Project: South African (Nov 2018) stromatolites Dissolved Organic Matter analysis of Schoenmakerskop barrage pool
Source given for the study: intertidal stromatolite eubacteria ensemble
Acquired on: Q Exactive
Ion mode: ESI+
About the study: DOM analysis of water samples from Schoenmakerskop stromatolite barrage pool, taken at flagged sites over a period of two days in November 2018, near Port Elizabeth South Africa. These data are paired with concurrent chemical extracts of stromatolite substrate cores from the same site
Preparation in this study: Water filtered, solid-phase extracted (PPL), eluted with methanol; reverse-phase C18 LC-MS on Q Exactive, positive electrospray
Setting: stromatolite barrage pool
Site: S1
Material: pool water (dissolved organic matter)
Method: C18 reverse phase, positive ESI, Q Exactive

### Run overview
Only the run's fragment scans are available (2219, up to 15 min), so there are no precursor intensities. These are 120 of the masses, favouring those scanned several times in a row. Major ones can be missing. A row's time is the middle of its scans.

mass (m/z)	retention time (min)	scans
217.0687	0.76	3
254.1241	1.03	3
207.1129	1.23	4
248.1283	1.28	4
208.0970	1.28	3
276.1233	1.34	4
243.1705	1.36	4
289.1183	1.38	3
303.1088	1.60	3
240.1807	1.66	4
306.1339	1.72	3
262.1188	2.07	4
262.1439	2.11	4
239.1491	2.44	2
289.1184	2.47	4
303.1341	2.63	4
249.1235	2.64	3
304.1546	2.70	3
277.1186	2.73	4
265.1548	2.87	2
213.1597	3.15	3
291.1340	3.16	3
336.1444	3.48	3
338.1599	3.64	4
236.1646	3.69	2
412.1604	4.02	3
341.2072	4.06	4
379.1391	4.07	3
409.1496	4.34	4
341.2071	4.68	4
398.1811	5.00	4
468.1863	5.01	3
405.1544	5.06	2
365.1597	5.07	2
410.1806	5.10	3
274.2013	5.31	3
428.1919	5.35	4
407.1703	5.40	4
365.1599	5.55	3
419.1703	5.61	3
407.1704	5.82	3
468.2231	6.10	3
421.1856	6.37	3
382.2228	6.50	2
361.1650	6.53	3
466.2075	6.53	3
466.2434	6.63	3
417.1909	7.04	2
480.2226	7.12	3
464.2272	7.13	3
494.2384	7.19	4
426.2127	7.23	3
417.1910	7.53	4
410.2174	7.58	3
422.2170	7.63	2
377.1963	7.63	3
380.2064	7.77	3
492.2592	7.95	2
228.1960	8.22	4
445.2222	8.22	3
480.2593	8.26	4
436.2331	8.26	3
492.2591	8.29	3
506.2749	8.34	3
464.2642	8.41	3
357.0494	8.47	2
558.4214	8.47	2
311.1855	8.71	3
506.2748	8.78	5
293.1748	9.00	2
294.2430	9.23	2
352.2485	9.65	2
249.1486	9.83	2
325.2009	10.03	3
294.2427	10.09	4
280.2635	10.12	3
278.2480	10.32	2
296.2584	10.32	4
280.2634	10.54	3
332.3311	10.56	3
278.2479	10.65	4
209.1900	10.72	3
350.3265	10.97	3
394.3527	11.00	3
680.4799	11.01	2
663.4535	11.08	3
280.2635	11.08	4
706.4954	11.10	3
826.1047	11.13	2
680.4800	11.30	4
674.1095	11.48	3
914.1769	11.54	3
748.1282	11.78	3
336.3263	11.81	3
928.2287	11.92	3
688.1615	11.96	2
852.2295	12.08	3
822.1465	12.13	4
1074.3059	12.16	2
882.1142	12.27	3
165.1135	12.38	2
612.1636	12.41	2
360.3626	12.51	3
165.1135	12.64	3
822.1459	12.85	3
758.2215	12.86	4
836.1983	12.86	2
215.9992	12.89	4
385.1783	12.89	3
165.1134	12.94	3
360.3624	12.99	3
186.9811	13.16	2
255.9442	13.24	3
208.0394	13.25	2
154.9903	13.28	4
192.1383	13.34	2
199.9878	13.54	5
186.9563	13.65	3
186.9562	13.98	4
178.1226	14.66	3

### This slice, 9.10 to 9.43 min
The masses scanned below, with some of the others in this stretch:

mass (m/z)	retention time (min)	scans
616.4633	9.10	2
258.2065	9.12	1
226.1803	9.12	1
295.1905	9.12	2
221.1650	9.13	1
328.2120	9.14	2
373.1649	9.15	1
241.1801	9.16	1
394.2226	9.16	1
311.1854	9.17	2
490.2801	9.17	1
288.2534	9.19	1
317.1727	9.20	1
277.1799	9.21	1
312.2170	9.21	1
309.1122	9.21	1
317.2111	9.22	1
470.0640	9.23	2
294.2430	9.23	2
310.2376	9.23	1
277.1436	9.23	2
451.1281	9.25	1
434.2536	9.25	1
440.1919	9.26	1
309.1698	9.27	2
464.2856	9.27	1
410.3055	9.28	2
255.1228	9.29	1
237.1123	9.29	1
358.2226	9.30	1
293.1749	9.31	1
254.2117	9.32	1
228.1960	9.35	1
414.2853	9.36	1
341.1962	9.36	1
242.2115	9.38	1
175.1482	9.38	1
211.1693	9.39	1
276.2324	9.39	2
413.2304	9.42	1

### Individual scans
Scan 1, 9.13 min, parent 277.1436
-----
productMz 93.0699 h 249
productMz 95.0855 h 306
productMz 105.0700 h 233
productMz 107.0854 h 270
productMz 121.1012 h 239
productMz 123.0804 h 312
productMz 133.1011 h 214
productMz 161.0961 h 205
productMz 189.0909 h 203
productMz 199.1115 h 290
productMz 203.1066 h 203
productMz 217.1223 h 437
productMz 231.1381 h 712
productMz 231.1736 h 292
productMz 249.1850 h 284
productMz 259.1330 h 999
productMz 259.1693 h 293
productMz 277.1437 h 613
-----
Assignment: Composition C16H21O4+; not identified further. Estimated probability 0.99.
Assigned peaks:
- 93.0699 C7H9+ (loss of C9H12O4)
- 95.0855 C7H11+ (loss of C9H10O4)
- 105.0700 C8H9+ (loss of C8H12O4)
- 107.0854 C8H11+ (loss of C8H10O4)
- 121.1012 C9H13+ (loss of C7H8O4)
- 123.0804 C8H11O+ (loss of C8H10O3)
- 133.1011 C10H13+ (loss of C6H8O4)
- 161.0961 C11H13O+ (loss of C5H8O3)
- 189.0909 C12H13O2+ (loss of C4H8O2)
- 199.1115 C14H15O+ (loss of C2H6O3)
- 203.1066 C13H15O2+ (loss of C3H6O2)
- 217.1223 C14H17O2+ (loss of C2H4O2)
- 231.1381 C15H19O2+ (loss of CH2O2)
- 259.1330 C16H19O3+ (loss of H2O)
- 277.1437 precursor

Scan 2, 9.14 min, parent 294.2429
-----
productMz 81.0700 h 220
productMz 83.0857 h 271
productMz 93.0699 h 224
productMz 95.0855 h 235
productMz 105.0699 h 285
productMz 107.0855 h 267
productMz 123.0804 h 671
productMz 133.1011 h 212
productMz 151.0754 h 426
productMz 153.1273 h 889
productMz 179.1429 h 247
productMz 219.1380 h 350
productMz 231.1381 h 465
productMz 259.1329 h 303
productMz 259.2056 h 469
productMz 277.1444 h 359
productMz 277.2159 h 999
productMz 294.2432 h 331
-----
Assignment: Composition C18H32NO2+; not identified further. Estimated probability 0.97.
Assigned peaks:
- 81.0700 C6H9+
- 83.0857 C6H11+
- 93.0699 C7H9+
- 95.0855 C7H11+ (loss of C11H21NO2)
- 105.0699 C8H9+ (loss of C10H23NO2)
- 107.0855 C8H11+ (loss of C10H21NO2)
- 123.0804 C8H11O+ (loss of C10H21NO)
- 133.1011 C10H13+ (loss of C8H19NO2)
- 151.0754 C9H11O2+ (loss of C9H21N)
- 153.1273 C10H17O+ (loss of C8H15NO)
- 179.1429 C12H19O+ (loss of C6H13NO)
- 259.2056 C18H27O+ (loss of H2O + NH3)
- 277.2159 C18H29O2+ (loss of NH3)
- 294.2432 precursor

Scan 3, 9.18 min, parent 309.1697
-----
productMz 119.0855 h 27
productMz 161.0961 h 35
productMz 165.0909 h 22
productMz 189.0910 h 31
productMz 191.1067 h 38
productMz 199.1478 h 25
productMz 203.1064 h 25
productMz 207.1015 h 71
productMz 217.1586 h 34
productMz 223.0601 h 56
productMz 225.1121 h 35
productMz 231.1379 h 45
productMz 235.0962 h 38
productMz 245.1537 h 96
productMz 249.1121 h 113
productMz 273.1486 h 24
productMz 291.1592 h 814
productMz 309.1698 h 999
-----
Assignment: C17H25O5+; most likely C17H24O5 as [M+H]+. No structure assigned. Estimated probability 0.98.
Assigned peaks:
- 161.0961 C11H13O+ (loss of C6H12O4)
- 191.1067 C12H15O2+ (loss of C5H10O3)
- 207.1015 C12H15O3+ (loss of C5H10O2)
- 217.1586 C15H21O+ (loss of C2H4O4)
- 223.0601 C11H11O5+ (loss of C6H14)
- 225.1121 C12H17O4+ (loss of C5H8O)
- 231.1379 C15H19O2+ (loss of C2H6O3)
- 235.0962 C13H15O4+ (loss of C4H10O)
- 245.1537 C16H21O2+ (loss of CH2O2 + H2O)
- 249.1121 C14H17O4+ (loss of C3H8O)
- 291.1592 C17H23O4+ (loss of H2O)
- 309.1698 precursor

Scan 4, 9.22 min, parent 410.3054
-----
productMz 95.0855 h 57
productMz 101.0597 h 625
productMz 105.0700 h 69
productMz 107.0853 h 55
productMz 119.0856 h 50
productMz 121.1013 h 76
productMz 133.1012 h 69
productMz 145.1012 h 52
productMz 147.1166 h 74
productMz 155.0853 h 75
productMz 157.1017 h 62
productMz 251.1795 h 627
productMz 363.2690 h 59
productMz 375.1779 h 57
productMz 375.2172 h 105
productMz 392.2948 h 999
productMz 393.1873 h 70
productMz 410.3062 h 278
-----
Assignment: Composition C27H40NO2+; not identified further. Estimated probability 0.99.
Assigned peaks:
- 95.0855 C7H11+
- 101.0597 C5H9O2+
- 105.0700 C8H9+
- 107.0853 C8H11+
- 119.0856 C9H11+
- 121.1013 C9H13+
- 133.1012 C10H13+
- 145.1012 C11H13+
- 147.1166 C11H15+
- 155.0853 C12H11+
- 157.1017 C12H13+
- 251.1795 C19H23+ (loss of C8H17NO2)
- 363.2690 C26H35O+ (loss of CH5NO)
- 392.2948 C27H38NO+ (loss of H2O)
- 410.3062 precursor

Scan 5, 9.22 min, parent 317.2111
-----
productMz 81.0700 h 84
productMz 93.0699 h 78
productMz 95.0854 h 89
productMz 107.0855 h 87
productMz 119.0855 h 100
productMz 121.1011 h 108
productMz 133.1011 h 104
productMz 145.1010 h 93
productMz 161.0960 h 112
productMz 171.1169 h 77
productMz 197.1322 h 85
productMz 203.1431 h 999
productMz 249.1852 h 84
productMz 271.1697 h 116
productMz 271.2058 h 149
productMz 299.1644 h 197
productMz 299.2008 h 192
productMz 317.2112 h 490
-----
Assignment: Composition C20H29O3+; not identified further. Estimated probability 1.00.
Assigned peaks:
- 81.0700 C6H9+
- 93.0699 C7H9+
- 95.0854 C7H11+
- 107.0855 C8H11+
- 119.0855 C9H11+ (loss of C11H18O3)
- 121.1011 C9H13+ (loss of C11H16O3)
- 133.1011 C10H13+ (loss of C10H16O3)
- 145.1010 C11H13+ (loss of C9H16O3)
- 161.0960 C11H13O+ (loss of C9H16O2)
- 171.1169 C13H15+ (loss of C7H14O3)
- 197.1322 C15H17+ (loss of C5H12O3)
- 203.1431 C14H19O+ (loss of C6H10O2)
- 249.1852 C16H25O2+ (loss of C4H4O)
- 271.1697 C18H23O2+ (loss of C2H6O)
- 271.2058 C19H27O+ (loss of CH2O2)
- 299.2008 C20H27O2+ (loss of H2O)
- 317.2112 precursor

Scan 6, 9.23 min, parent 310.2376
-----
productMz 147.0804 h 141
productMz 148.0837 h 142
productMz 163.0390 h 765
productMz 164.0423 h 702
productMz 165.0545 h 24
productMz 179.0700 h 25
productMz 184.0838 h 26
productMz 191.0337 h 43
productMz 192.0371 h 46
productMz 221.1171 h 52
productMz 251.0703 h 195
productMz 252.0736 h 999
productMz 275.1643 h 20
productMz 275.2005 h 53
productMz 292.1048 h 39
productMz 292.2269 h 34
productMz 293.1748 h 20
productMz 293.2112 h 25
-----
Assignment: Ion formula probably C18H32NO3+. Much of the strong signal is not assigned to this ion.

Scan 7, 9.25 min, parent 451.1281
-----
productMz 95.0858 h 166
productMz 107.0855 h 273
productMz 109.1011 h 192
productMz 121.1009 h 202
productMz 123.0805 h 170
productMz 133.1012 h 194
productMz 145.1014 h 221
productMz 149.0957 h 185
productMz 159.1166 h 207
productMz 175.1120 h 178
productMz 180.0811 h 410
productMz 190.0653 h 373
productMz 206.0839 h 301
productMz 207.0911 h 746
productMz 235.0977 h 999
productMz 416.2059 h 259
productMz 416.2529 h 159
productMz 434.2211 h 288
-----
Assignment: Ion formula probably C22H20ClN6O3+. Estimated probability 0.56.
Assigned peaks:
- 95.0858 C7H11+
- 107.0855 C8H11+
- 109.1011 C8H13+
- 121.1009 C9H13+
- 123.0805 C8H11O+
- 133.1012 C10H13+
- 145.1014 C11H13+
- 149.0957 C10H13O+
- 159.1166 C12H15+
- 175.1120 C12H15O+
- 180.0811 C13H10N+
- 190.0653 C14H8N+
- 206.0839 C14H10N2+•
- 207.0911 C14H11N2+
- 235.0977 C14H11N4+

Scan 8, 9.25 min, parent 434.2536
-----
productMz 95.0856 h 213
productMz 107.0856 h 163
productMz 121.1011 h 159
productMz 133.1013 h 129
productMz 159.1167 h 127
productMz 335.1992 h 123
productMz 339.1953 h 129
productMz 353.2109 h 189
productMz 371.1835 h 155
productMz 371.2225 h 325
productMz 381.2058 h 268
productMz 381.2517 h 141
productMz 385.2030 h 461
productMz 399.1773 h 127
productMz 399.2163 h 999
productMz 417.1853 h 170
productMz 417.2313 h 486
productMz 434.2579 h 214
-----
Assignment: C24H36NO6+; most likely C24H32O6 as [M+NH4]+. No structure assigned. Estimated probability 0.85.
Candidates for C24H32O6 [M+NH4]+, with the chance of each:
- Terreustoxin H, C=C1CC2C3(C)CCC(=O)C(C)(C)C3C(O)C(=O)C2(C)C2C(=O)OC(C)C(=O)C12C 0.05
- Okilactomycin, C=C1C(=O)C2(C)C(=O)OC34CC(C)C(C(=O)O)=CC3CCCC(C)CC(C)C1OC24 0.04
- Atranone C, CC1=CCC2=C(C(C)C)CC(=O)OC2(C)CCC(C)=C2OC(=O)C3C2C1OC3(C)O 0.04
- something else 0.87
Assigned peaks:
- 95.0856 C7H11+
- 107.0856 C8H11+
- 121.1011 C9H13+
- 133.1013 C10H13+
- 159.1167 C12H15+
- 339.1953 C22H27O3+
- 353.2109 C23H29O3+
- 371.2225 C23H31O4+ (loss of CH5NO2)
- 381.2058 C24H29O4+ (loss of 2 H2O + NH3)
- 381.2517 C21H35NO5+•
- 399.2163 C24H31O5+ (loss of H2O + NH3)
- 434.2579 precursor

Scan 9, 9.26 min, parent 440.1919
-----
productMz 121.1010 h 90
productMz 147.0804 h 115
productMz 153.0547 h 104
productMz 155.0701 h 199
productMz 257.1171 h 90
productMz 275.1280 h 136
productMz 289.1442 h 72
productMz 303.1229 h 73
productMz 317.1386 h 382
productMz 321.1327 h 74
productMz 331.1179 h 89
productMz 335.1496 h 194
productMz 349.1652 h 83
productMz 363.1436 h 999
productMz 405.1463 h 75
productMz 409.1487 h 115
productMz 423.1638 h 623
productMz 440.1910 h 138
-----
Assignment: C21H30NO9+; most likely C21H26O9 as [M+NH4]+. No structure assigned. Estimated probability 0.99.
Candidates for C21H26O9 [M+NH4]+, with the chance of each:
- COC1C(=O)OC2OC34C(=O)OC5CC(C(C)(C)C)C21C53CC1OC(=O)C(C)C14O 0.26
- something else 0.74
Assigned peaks:
- 121.1010 C9H13+
- 147.0804 C10H11O+
- 153.0547 C8H9O3+
- 155.0701 C8H11O3+
- 257.1171 C16H17O3+ (loss of C5H13NO6)
- 275.1280 C16H19O4+ (loss of C5H11NO5)
- 289.1442 C17H21O4+ (loss of C4H9NO5)
- 303.1229 C17H19O5+ (loss of C4H11NO4)
- 317.1386 C18H21O5+ (loss of C3H9NO4)
- 321.1327 C17H21O6+ (loss of C4H9NO3)
- 331.1179 C18H19O6+
- 335.1496 C18H23O6+ (loss of C3H7NO3)
- 349.1652 C19H25O6+ (loss of C2H5NO3)
- 363.1436 C19H23O7+ (loss of C2H7NO2)
- 409.1487 C20H25O9+ (loss of CH5N)
- 423.1638 C21H27O9+ (loss of NH3)
- 440.1910 precursor

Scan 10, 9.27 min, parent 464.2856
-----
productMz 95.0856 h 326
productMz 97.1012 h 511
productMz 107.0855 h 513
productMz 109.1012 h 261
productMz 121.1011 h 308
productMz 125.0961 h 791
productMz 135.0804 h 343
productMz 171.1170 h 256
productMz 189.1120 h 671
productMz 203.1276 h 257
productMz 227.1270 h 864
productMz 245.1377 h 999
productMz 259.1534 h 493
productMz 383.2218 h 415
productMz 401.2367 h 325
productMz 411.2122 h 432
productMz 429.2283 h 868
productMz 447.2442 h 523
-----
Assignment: Ion formula probably C22H42NO9+. The call may need more than this one scan. Estimated probability 0.60.
Assigned peaks:
- 95.0856 C7H11+
- 97.1012 C7H13+
- 107.0855 C8H11+
- 109.1012 C8H13+
- 121.1011 C9H13+
- 125.0961 C8H13O+
- 135.0804 C9H11O+
- 171.1170 C13H15+
- 189.1120 C9H17O4+
- 203.1276 C10H19O4+
- 227.1270 C12H19O4+
- 245.1377 C12H21O5+
- 259.1534 C13H23O5+

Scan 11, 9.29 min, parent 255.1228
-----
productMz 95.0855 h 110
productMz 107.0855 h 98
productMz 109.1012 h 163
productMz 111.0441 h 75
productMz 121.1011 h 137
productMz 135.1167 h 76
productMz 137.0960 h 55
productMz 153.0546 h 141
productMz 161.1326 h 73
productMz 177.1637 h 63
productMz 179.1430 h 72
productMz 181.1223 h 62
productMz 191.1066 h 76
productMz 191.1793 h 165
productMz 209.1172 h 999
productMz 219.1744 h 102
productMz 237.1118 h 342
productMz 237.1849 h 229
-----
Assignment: C13H19O5+; most likely C13H18O5 as [M+H]+. No structure assigned. Estimated probability 0.99.
Assigned peaks:
- 95.0855 C7H11+ (loss of C6H8O5)
- 107.0855 C8H11+ (loss of C5H8O5)
- 109.1012 C8H13+ (loss of C5H6O5)
- 111.0441 C6H7O2+ (loss of C7H12O3)
- 121.1011 C9H13+ (loss of C4H6O5)
- 135.1167 C10H15+ (loss of C3H4O5)
- 137.0960 C9H13O+ (loss of C4H6O4)
- 153.0546 C8H9O3+ (loss of C5H10O2)
- 181.1223 C11H17O2+ (loss of C2H2O3)
- 191.1066 C12H15O2+ (loss of CH2O2 + H2O)
- 209.1172 C12H17O3+ (loss of CH2O2)
- 237.1118 C13H17O4+ (loss of H2O)

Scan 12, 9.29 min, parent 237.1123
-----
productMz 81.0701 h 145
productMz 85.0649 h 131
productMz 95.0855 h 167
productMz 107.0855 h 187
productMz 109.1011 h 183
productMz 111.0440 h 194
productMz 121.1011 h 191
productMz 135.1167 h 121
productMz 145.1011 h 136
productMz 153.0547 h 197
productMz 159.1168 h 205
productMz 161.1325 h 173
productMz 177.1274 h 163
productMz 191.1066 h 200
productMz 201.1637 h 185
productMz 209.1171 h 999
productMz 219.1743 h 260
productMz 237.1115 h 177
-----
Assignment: Comes out with scan 11, and together they fit one molecule, C13H18O5, as [M+H]+ there and [M+H-H2O]+ here. That would make the ion C13H17O4+.
Assigned peaks:
- 81.0701 C6H9+ (loss of C7H8O4)
- 85.0649 C5H9O+ (loss of C8H8O3)
- 95.0855 C7H11+ (loss of C6H6O4)
- 107.0855 C8H11+ (loss of C5H6O4)
- 109.1011 C8H13+ (loss of C5H4O4)
- 111.0440 C6H7O2+ (loss of C7H10O2)
- 121.1011 C9H13+ (loss of C4H4O4)
- 135.1167 C10H15+ (loss of C3H2O4)
- 145.1011 C11H13+ (loss of C2H4O4)
- 153.0547 C8H9O3+ (loss of C5H8O)
- 159.1168 C12H15+ (loss of CH2O4)
- 191.1066 C12H15O2+ (loss of CH2O2)
- 209.1171 C12H17O3+ (loss of CO)
- 237.1115 precursor

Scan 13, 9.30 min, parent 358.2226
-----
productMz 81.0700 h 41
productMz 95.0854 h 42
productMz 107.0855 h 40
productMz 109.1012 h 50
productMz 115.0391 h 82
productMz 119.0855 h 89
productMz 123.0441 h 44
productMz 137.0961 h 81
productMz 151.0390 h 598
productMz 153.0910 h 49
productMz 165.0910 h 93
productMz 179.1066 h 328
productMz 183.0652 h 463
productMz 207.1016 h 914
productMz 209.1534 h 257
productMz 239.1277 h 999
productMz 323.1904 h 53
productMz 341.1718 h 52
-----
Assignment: C18H32NO6+; most likely C18H28O6 as [M+NH4]+. No structure assigned. Estimated probability 0.97.
Assigned peaks:
- 81.0700 C6H9+
- 95.0854 C7H11+
- 109.1012 C8H13+
- 115.0391 C5H7O3+
- 119.0855 C9H11+
- 123.0441 C7H7O2+
- 137.0961 C9H13O+
- 151.0390 C8H7O3+
- 153.0910 C9H13O2+
- 165.0910 C10H13O2+ (loss of C8H19NO4)
- 179.1066 C11H15O2+ (loss of C7H17NO4)
- 183.0652 C9H11O4+ (loss of C9H21NO2)
- 209.1534 C13H21O2+ (loss of C5H11NO4)
- 239.1277 C13H19O4+ (loss of C5H13NO2)

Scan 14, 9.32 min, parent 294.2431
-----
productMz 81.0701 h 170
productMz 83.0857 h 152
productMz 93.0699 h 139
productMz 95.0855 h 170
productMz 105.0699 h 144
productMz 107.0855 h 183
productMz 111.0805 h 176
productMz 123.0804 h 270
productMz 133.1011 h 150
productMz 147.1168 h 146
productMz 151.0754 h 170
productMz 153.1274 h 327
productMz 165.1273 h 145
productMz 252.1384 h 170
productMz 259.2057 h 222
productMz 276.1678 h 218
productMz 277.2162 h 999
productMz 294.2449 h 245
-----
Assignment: Composition C18H32NO2+; not identified further. Estimated probability 1.00.
Assigned peaks:
- 81.0701 C6H9+
- 83.0857 C6H11+
- 93.0699 C7H9+
- 95.0855 C7H11+ (loss of C11H21NO2)
- 105.0699 C8H9+ (loss of C10H23NO2)
- 107.0855 C8H11+ (loss of C10H21NO2)
- 111.0805 C7H11O+ (loss of C11H21NO)
- 123.0804 C8H11O+ (loss of C10H21NO)
- 133.1011 C10H13+ (loss of C8H19NO2)
- 147.1168 C11H15+ (loss of C7H17NO2)
- 151.0754 C9H11O2+ (loss of C9H21N)
- 153.1274 C10H17O+ (loss of C8H15NO)
- 165.1273 C11H17O+ (loss of C7H15NO)
- 259.2057 C18H27O+ (loss of H2O + NH3)
- 277.2162 C18H29O2+ (loss of NH3)
- 294.2449 precursor

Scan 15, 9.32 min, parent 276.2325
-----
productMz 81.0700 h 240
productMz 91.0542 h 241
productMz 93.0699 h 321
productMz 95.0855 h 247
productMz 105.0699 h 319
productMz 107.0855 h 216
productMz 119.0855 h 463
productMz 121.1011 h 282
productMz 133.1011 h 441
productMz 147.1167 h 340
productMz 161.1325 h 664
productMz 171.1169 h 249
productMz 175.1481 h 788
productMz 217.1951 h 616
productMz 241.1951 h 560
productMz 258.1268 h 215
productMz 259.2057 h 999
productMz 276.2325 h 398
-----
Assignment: Composition C18H30NO+; not identified further. Estimated probability 0.98.
Assigned peaks:
- 81.0700 C6H9+ (loss of C12H21NO)
- 91.0542 C7H7+ (loss of C11H23NO)
- 93.0699 C7H9+ (loss of C11H21NO)
- 95.0855 C7H11+ (loss of C11H19NO)
- 105.0699 C8H9+ (loss of C10H21NO)
- 107.0855 C8H11+ (loss of C10H19NO)
- 119.0855 C9H11+ (loss of C9H19NO)
- 121.1011 C9H13+ (loss of C9H17NO)
- 133.1011 C10H13+ (loss of C8H17NO)
- 147.1167 C11H15+ (loss of C7H15NO)
- 161.1325 C12H17+ (loss of C6H13NO)
- 175.1481 C13H19+ (loss of C5H11NO)
- 217.1951 C16H25+ (loss of C2H5NO)
- 241.1951 C18H25+ (loss of H2O + NH3)
- 259.2057 C18H27O+ (loss of NH3)
- 276.2325 precursor

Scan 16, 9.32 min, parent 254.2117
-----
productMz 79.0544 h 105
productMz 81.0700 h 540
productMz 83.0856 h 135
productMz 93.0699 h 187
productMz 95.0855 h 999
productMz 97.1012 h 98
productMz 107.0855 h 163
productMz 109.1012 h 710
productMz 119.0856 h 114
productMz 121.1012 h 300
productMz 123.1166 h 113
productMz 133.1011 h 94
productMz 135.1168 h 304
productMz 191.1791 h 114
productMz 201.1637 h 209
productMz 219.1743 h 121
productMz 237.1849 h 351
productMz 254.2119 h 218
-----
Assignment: Composition C15H28NO2+; not identified further. Estimated probability 0.97.
Assigned peaks:
- 79.0544 C6H7+ (loss of C9H21NO2)
- 81.0700 C6H9+ (loss of C9H19NO2)
- 83.0856 C6H11+ (loss of C9H17NO2)
- 93.0699 C7H9+ (loss of C8H19NO2)
- 95.0855 C7H11+ (loss of C8H17NO2)
- 97.1012 C7H13+ (loss of C8H15NO2)
- 107.0855 C8H11+ (loss of C7H17NO2)
- 109.1012 C8H13+ (loss of C7H15NO2)
- 119.0856 C9H11+
- 121.1012 C9H13+ (loss of C6H15NO2)
- 123.1166 C9H15+ (loss of C6H13NO2)
- 133.1011 C10H13+
- 135.1168 C10H15+ (loss of C5H13NO2)
- 191.1791 C14H23+ (loss of CH5NO2)
- 201.1637 C15H21+ (loss of 2 H2O + NH3)
- 219.1743 C15H23O+ (loss of H2O + NH3)
- 237.1849 C15H25O2+ (loss of NH3)
- 254.2119 precursor

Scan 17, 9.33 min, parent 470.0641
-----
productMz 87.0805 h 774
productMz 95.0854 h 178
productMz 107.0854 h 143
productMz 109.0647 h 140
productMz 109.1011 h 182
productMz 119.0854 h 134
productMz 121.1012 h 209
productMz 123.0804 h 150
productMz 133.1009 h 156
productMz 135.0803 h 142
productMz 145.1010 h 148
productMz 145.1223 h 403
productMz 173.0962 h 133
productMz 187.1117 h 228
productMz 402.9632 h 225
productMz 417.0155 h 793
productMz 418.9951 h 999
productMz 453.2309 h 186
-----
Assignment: Low-mass fragments fit 145.1223 C8H17O2+, 145.1010 C11H13+, 135.0803 C9H11O+, 133.1009 C10H13+, 123.0804 C8H11O+, 121.1012 C9H13+, 119.0854 C9H11+, 109.1011 C8H13+, 109.0647 C7H9O+, 107.0854 C8H11+, 95.0854 C7H11+, 87.0805 C5H11O+. Tentative formulas, best first: C23H17ClNO8+, score 0.09.

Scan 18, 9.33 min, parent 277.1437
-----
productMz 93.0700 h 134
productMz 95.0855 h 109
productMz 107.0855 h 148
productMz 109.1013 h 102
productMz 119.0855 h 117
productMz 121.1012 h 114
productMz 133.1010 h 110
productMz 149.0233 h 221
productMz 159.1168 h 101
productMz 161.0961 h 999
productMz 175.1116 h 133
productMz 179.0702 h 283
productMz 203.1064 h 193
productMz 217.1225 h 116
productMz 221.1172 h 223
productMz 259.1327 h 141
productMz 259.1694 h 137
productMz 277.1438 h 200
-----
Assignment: Composition C16H21O4+; not identified further. Estimated probability 0.99.
Assigned peaks:
- 93.0700 C7H9+ (loss of C9H12O4)
- 95.0855 C7H11+ (loss of C9H10O4)
- 107.0855 C8H11+ (loss of C8H10O4)
- 109.1013 C8H13+ (loss of C8H8O4)
- 119.0855 C9H11+ (loss of C7H10O4)
- 121.1012 C9H13+ (loss of C7H8O4)
- 133.1010 C10H13+ (loss of C6H8O4)
- 149.0233 C8H5O3+ (loss of C8H16O)
- 159.1168 C12H15+ (loss of C4H6O4)
- 161.0961 C11H13O+ (loss of C5H8O3)
- 175.1116 C12H15O+ (loss of C4H6O3)
- 179.0702 C10H11O3+ (loss of C6H10O)
- 203.1064 C13H15O2+ (loss of C3H6O2)
- 217.1225 C14H17O2+ (loss of C2H4O2)
- 221.1172 C13H17O3+ (loss of C3H4O)
- 259.1327 C16H19O3+ (loss of H2O)
- 277.1438 precursor

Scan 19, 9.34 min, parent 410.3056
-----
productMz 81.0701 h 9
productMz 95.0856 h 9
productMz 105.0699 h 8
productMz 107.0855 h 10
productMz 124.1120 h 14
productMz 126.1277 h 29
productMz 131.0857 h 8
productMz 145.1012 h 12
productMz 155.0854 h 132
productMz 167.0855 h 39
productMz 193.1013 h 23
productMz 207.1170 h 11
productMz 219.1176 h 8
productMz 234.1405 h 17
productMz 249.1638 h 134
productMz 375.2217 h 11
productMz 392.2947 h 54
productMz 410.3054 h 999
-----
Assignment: C27H40NO2+; most likely C27H39NO2 as [M+H]+. No structure assigned. Estimated probability 0.97. Class: Steroids and steroid derivatives.
Assigned peaks:
- 81.0701 C6H9+
- 95.0856 C7H11+
- 105.0699 C8H9+
- 107.0855 C8H11+
- 124.1120 C8H14N+
- 126.1277 C8H16N+
- 131.0857 C10H11+
- 145.1012 C11H13+
- 155.0854 C12H11+
- 167.0855 C13H11+
- 193.1013 C15H13+
- 207.1170 C16H15+
- 219.1176 C17H15+
- 234.1405 C18H18+•
- 249.1638 C19H21+ (loss of C8H19NO2)
- 392.2947 C27H38NO+ (loss of H2O)
- 410.3054 precursor

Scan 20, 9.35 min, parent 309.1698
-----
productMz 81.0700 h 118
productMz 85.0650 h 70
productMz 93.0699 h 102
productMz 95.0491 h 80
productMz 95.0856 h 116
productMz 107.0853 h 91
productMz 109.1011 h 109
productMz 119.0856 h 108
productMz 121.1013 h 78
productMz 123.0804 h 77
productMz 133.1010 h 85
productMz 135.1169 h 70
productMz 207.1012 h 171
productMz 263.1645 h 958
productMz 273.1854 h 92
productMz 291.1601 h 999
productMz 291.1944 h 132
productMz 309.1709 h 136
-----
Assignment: C17H25O5+; most likely C17H24O5 as [M+H]+. No structure assigned. Estimated probability 0.87.
Assigned peaks:
- 81.0700 C6H9+
- 85.0650 C5H9O+
- 93.0699 C7H9+
- 95.0491 C6H7O+
- 95.0856 C7H11+
- 107.0853 C8H11+
- 109.1011 C8H13+
- 119.0856 C9H11+ (loss of C8H14O5)
- 121.1013 C9H13+ (loss of C8H12O5)
- 123.0804 C8H11O+ (loss of C9H14O4)
- 133.1010 C10H13+ (loss of C7H12O5)
- 135.1169 C10H15+ (loss of C7H10O5)
- 207.1012 C12H15O3+ (loss of C5H10O2)
- 263.1645 C16H23O3+ (loss of CH2O2)
- 309.1709 precursor

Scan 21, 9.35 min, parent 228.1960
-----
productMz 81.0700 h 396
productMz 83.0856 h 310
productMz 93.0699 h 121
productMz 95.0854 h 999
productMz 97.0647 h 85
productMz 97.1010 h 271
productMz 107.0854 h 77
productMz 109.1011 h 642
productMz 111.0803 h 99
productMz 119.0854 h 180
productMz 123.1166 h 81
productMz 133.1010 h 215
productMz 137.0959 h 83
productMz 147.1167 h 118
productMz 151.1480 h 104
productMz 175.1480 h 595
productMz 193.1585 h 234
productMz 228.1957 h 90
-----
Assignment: Composition C13H26NO2+; not identified further. Estimated probability 1.00.
Assigned peaks:
- 81.0700 C6H9+ (loss of C7H17NO2)
- 83.0856 C6H11+ (loss of C7H15NO2)
- 93.0699 C7H9+
- 95.0854 C7H11+ (loss of C6H15NO2)
- 97.0647 C6H9O+ (loss of C7H17NO)
- 97.1010 C7H13+ (loss of C6H13NO2)
- 107.0854 C8H11+
- 109.1011 C8H13+ (loss of C5H13NO2)
- 111.0803 C7H11O+ (loss of C6H15NO)
- 119.0854 C9H11+
- 123.1166 C9H15+ (loss of C4H11NO2)
- 133.1010 C10H13+
- 147.1167 C11H15+
- 151.1480 C11H19+ (loss of C2H7NO2)
- 175.1480 C13H19+ (loss of 2 H2O + NH3)
- 193.1585 C13H21O+ (loss of H2O + NH3)
- 228.1957 precursor

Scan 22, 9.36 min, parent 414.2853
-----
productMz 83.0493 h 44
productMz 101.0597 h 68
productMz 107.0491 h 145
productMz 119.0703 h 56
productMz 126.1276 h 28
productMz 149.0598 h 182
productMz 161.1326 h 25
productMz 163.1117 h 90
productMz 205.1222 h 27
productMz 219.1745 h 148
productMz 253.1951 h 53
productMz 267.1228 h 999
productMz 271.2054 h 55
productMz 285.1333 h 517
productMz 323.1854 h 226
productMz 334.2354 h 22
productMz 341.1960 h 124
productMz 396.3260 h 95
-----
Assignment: Composition C22H40NO6+; not identified further.

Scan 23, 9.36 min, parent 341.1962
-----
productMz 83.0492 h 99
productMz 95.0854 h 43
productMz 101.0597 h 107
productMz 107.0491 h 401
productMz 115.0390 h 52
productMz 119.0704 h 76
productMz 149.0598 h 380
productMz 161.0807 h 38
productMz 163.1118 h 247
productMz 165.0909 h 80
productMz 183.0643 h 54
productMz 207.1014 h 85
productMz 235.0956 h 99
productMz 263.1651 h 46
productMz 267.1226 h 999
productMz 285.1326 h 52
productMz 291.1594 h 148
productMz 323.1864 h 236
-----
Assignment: Composition C18H29O6+; not identified further. Estimated probability 0.98.
Assigned peaks:
- 83.0492 C5H7O+
- 95.0854 C7H11+
- 101.0597 C5H9O2+
- 107.0491 C7H7O+
- 115.0390 C5H7O3+
- 119.0704 C5H11O3+
- 149.0598 C9H9O2+ (loss of C9H20O4)
- 163.1118 C11H15O+ (loss of C7H14O5)
- 165.0909 C10H13O2+ (loss of C8H16O4)
- 183.0643 C9H11O4+ (loss of C9H18O2)
- 207.1014 C12H15O3+ (loss of C6H14O3)
- 267.1226 C14H19O5+ (loss of C4H10O)
- 285.1326 C14H21O6+ (loss of C4H8)
- 291.1594 C17H23O4+

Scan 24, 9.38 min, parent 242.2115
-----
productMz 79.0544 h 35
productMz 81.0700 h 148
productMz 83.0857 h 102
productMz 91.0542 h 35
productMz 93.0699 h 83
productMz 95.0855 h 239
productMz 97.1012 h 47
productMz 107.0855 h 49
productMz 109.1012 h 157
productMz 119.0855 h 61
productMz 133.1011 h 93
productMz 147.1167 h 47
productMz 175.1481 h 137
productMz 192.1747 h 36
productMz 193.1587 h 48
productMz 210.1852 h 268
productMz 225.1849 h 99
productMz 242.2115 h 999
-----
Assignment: Composition C14H28NO2+; not identified further. Estimated probability 1.00.
Assigned peaks:
- 79.0544 C6H7+
- 81.0700 C6H9+ (loss of C8H19NO2)
- 83.0857 C6H11+ (loss of C8H17NO2)
- 91.0542 C7H7+
- 93.0699 C7H9+
- 95.0855 C7H11+ (loss of C7H17NO2)
- 97.1012 C7H13+ (loss of C7H15NO2)
- 107.0855 C8H11+
- 109.1012 C8H13+ (loss of C6H15NO2)
- 119.0855 C9H11+
- 133.1011 C10H13+
- 147.1167 C11H15+
- 175.1481 C13H19+
- 192.1747 C13H22N+
- 193.1587 C13H21O+
- 210.1852 C13H24NO+ (loss of CH4O)
- 225.1849 C14H25O2+ (loss of NH3)
- 242.2115 precursor

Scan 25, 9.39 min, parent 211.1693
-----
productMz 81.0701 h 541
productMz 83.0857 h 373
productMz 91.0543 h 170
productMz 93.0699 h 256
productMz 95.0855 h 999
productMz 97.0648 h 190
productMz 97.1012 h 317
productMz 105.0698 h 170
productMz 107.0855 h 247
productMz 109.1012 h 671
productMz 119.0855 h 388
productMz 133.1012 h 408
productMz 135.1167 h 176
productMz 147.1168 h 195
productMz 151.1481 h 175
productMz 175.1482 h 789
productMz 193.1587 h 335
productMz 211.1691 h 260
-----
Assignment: Likely the lipid FA 13:1;O (C13H24O3, [M+H-H2O]+). Estimated probability 0.72.
Assigned peaks:
- 81.0701 C6H9+ (loss of C7H14O2)
- 83.0857 C6H11+ (loss of C7H12O2)
- 91.0543 C7H7+
- 93.0699 C7H9+ (loss of C6H14O2)
- 95.0855 C7H11+ (loss of C6H12O2)
- 97.0648 C6H9O+ (loss of C7H14O)
- 97.1012 C7H13+ (loss of C6H10O2)
- 105.0698 C8H9+
- 107.0855 C8H11+ (loss of C5H12O2)
- 109.1012 C8H13+ (loss of C5H10O2)
- 133.1012 C10H13+
- 135.1167 C10H15+ (loss of C3H8O2)
- 147.1168 C11H15+
- 151.1481 C11H19+ (loss of C2H4O2)
- 175.1482 C13H19+ (loss of 2 H2O)
- 193.1587 C13H21O+ (loss of H2O)
- 211.1691 precursor

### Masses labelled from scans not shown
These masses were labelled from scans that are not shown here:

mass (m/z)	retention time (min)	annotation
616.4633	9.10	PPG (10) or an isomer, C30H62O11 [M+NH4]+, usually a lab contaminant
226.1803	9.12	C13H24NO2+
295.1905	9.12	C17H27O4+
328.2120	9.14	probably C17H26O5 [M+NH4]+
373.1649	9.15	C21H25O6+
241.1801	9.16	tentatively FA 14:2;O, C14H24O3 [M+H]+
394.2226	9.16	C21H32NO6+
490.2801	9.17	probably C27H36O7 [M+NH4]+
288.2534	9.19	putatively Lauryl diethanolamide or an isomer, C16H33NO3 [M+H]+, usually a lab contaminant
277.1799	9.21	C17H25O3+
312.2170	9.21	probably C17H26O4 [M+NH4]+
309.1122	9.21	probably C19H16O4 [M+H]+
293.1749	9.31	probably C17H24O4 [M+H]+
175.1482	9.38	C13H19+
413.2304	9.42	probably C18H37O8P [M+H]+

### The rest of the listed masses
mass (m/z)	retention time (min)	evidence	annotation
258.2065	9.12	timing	probably [M+NH4]+ of the molecule that gives 241.1801 (tentatively FA 14:2;O)
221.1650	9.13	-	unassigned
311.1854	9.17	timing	probably [M+H]+ of the molecule that gives 328.2120 (C17H26O5)
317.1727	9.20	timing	probably [M+Na]+ of the molecule that gives 312.2170 (C17H26O4)
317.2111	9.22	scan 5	C20H29O3+
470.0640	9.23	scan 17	unassigned
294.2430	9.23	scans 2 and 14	C18H32NO2+
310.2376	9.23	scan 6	tentatively C18H32NO3+ (the spectrum may be mixed)
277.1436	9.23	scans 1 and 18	C16H21O4+
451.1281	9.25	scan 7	tentatively C22H20ClN6O3+
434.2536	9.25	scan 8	probably C24H32O6 [M+NH4]+
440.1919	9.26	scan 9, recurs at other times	probably C21H26O9 [M+NH4]+ (perhaps background, or a peak's tail)
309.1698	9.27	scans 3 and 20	probably C17H24O5 [M+H]+
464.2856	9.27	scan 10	tentatively C22H42NO9+
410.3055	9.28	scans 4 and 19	probably C27H39NO2 [M+H]+
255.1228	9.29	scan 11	probably C13H18O5 [M+H]+
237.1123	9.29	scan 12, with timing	probably [M+H-H2O]+ of the molecule that gives 255.1228 (C13H18O5)
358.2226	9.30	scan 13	probably C18H28O6 [M+NH4]+
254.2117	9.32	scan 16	C15H28NO2+
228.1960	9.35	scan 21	C13H26NO2+
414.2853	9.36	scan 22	probably C22H40NO6+
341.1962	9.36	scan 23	C18H29O6+
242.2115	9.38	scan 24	C14H28NO2+
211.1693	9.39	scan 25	likely FA 13:1;O, C13H24O3 [M+H-H2O]+
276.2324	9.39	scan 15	C18H30NO+

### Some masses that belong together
- At 9.14 min, 2 masses probably come from one molecule, C17H26O5: 328.2120 [M+NH4]+ and 311.1854 [M+H]+.
- At 9.16 min, 2 masses probably come from one molecule, tentatively FA 14:2;O (C14H24O3): 241.1801 [M+H]+ and 258.2065 [M+NH4]+.
- At 9.21 min, 2 masses probably come from one molecule, C17H26O4: 312.2170 [M+NH4]+ and 317.1727 [M+Na]+.
- At 9.29 min, 2 masses probably come from one molecule, C13H18O5: 255.1228 [M+H]+ and 237.1123 [M+H-H2O]+.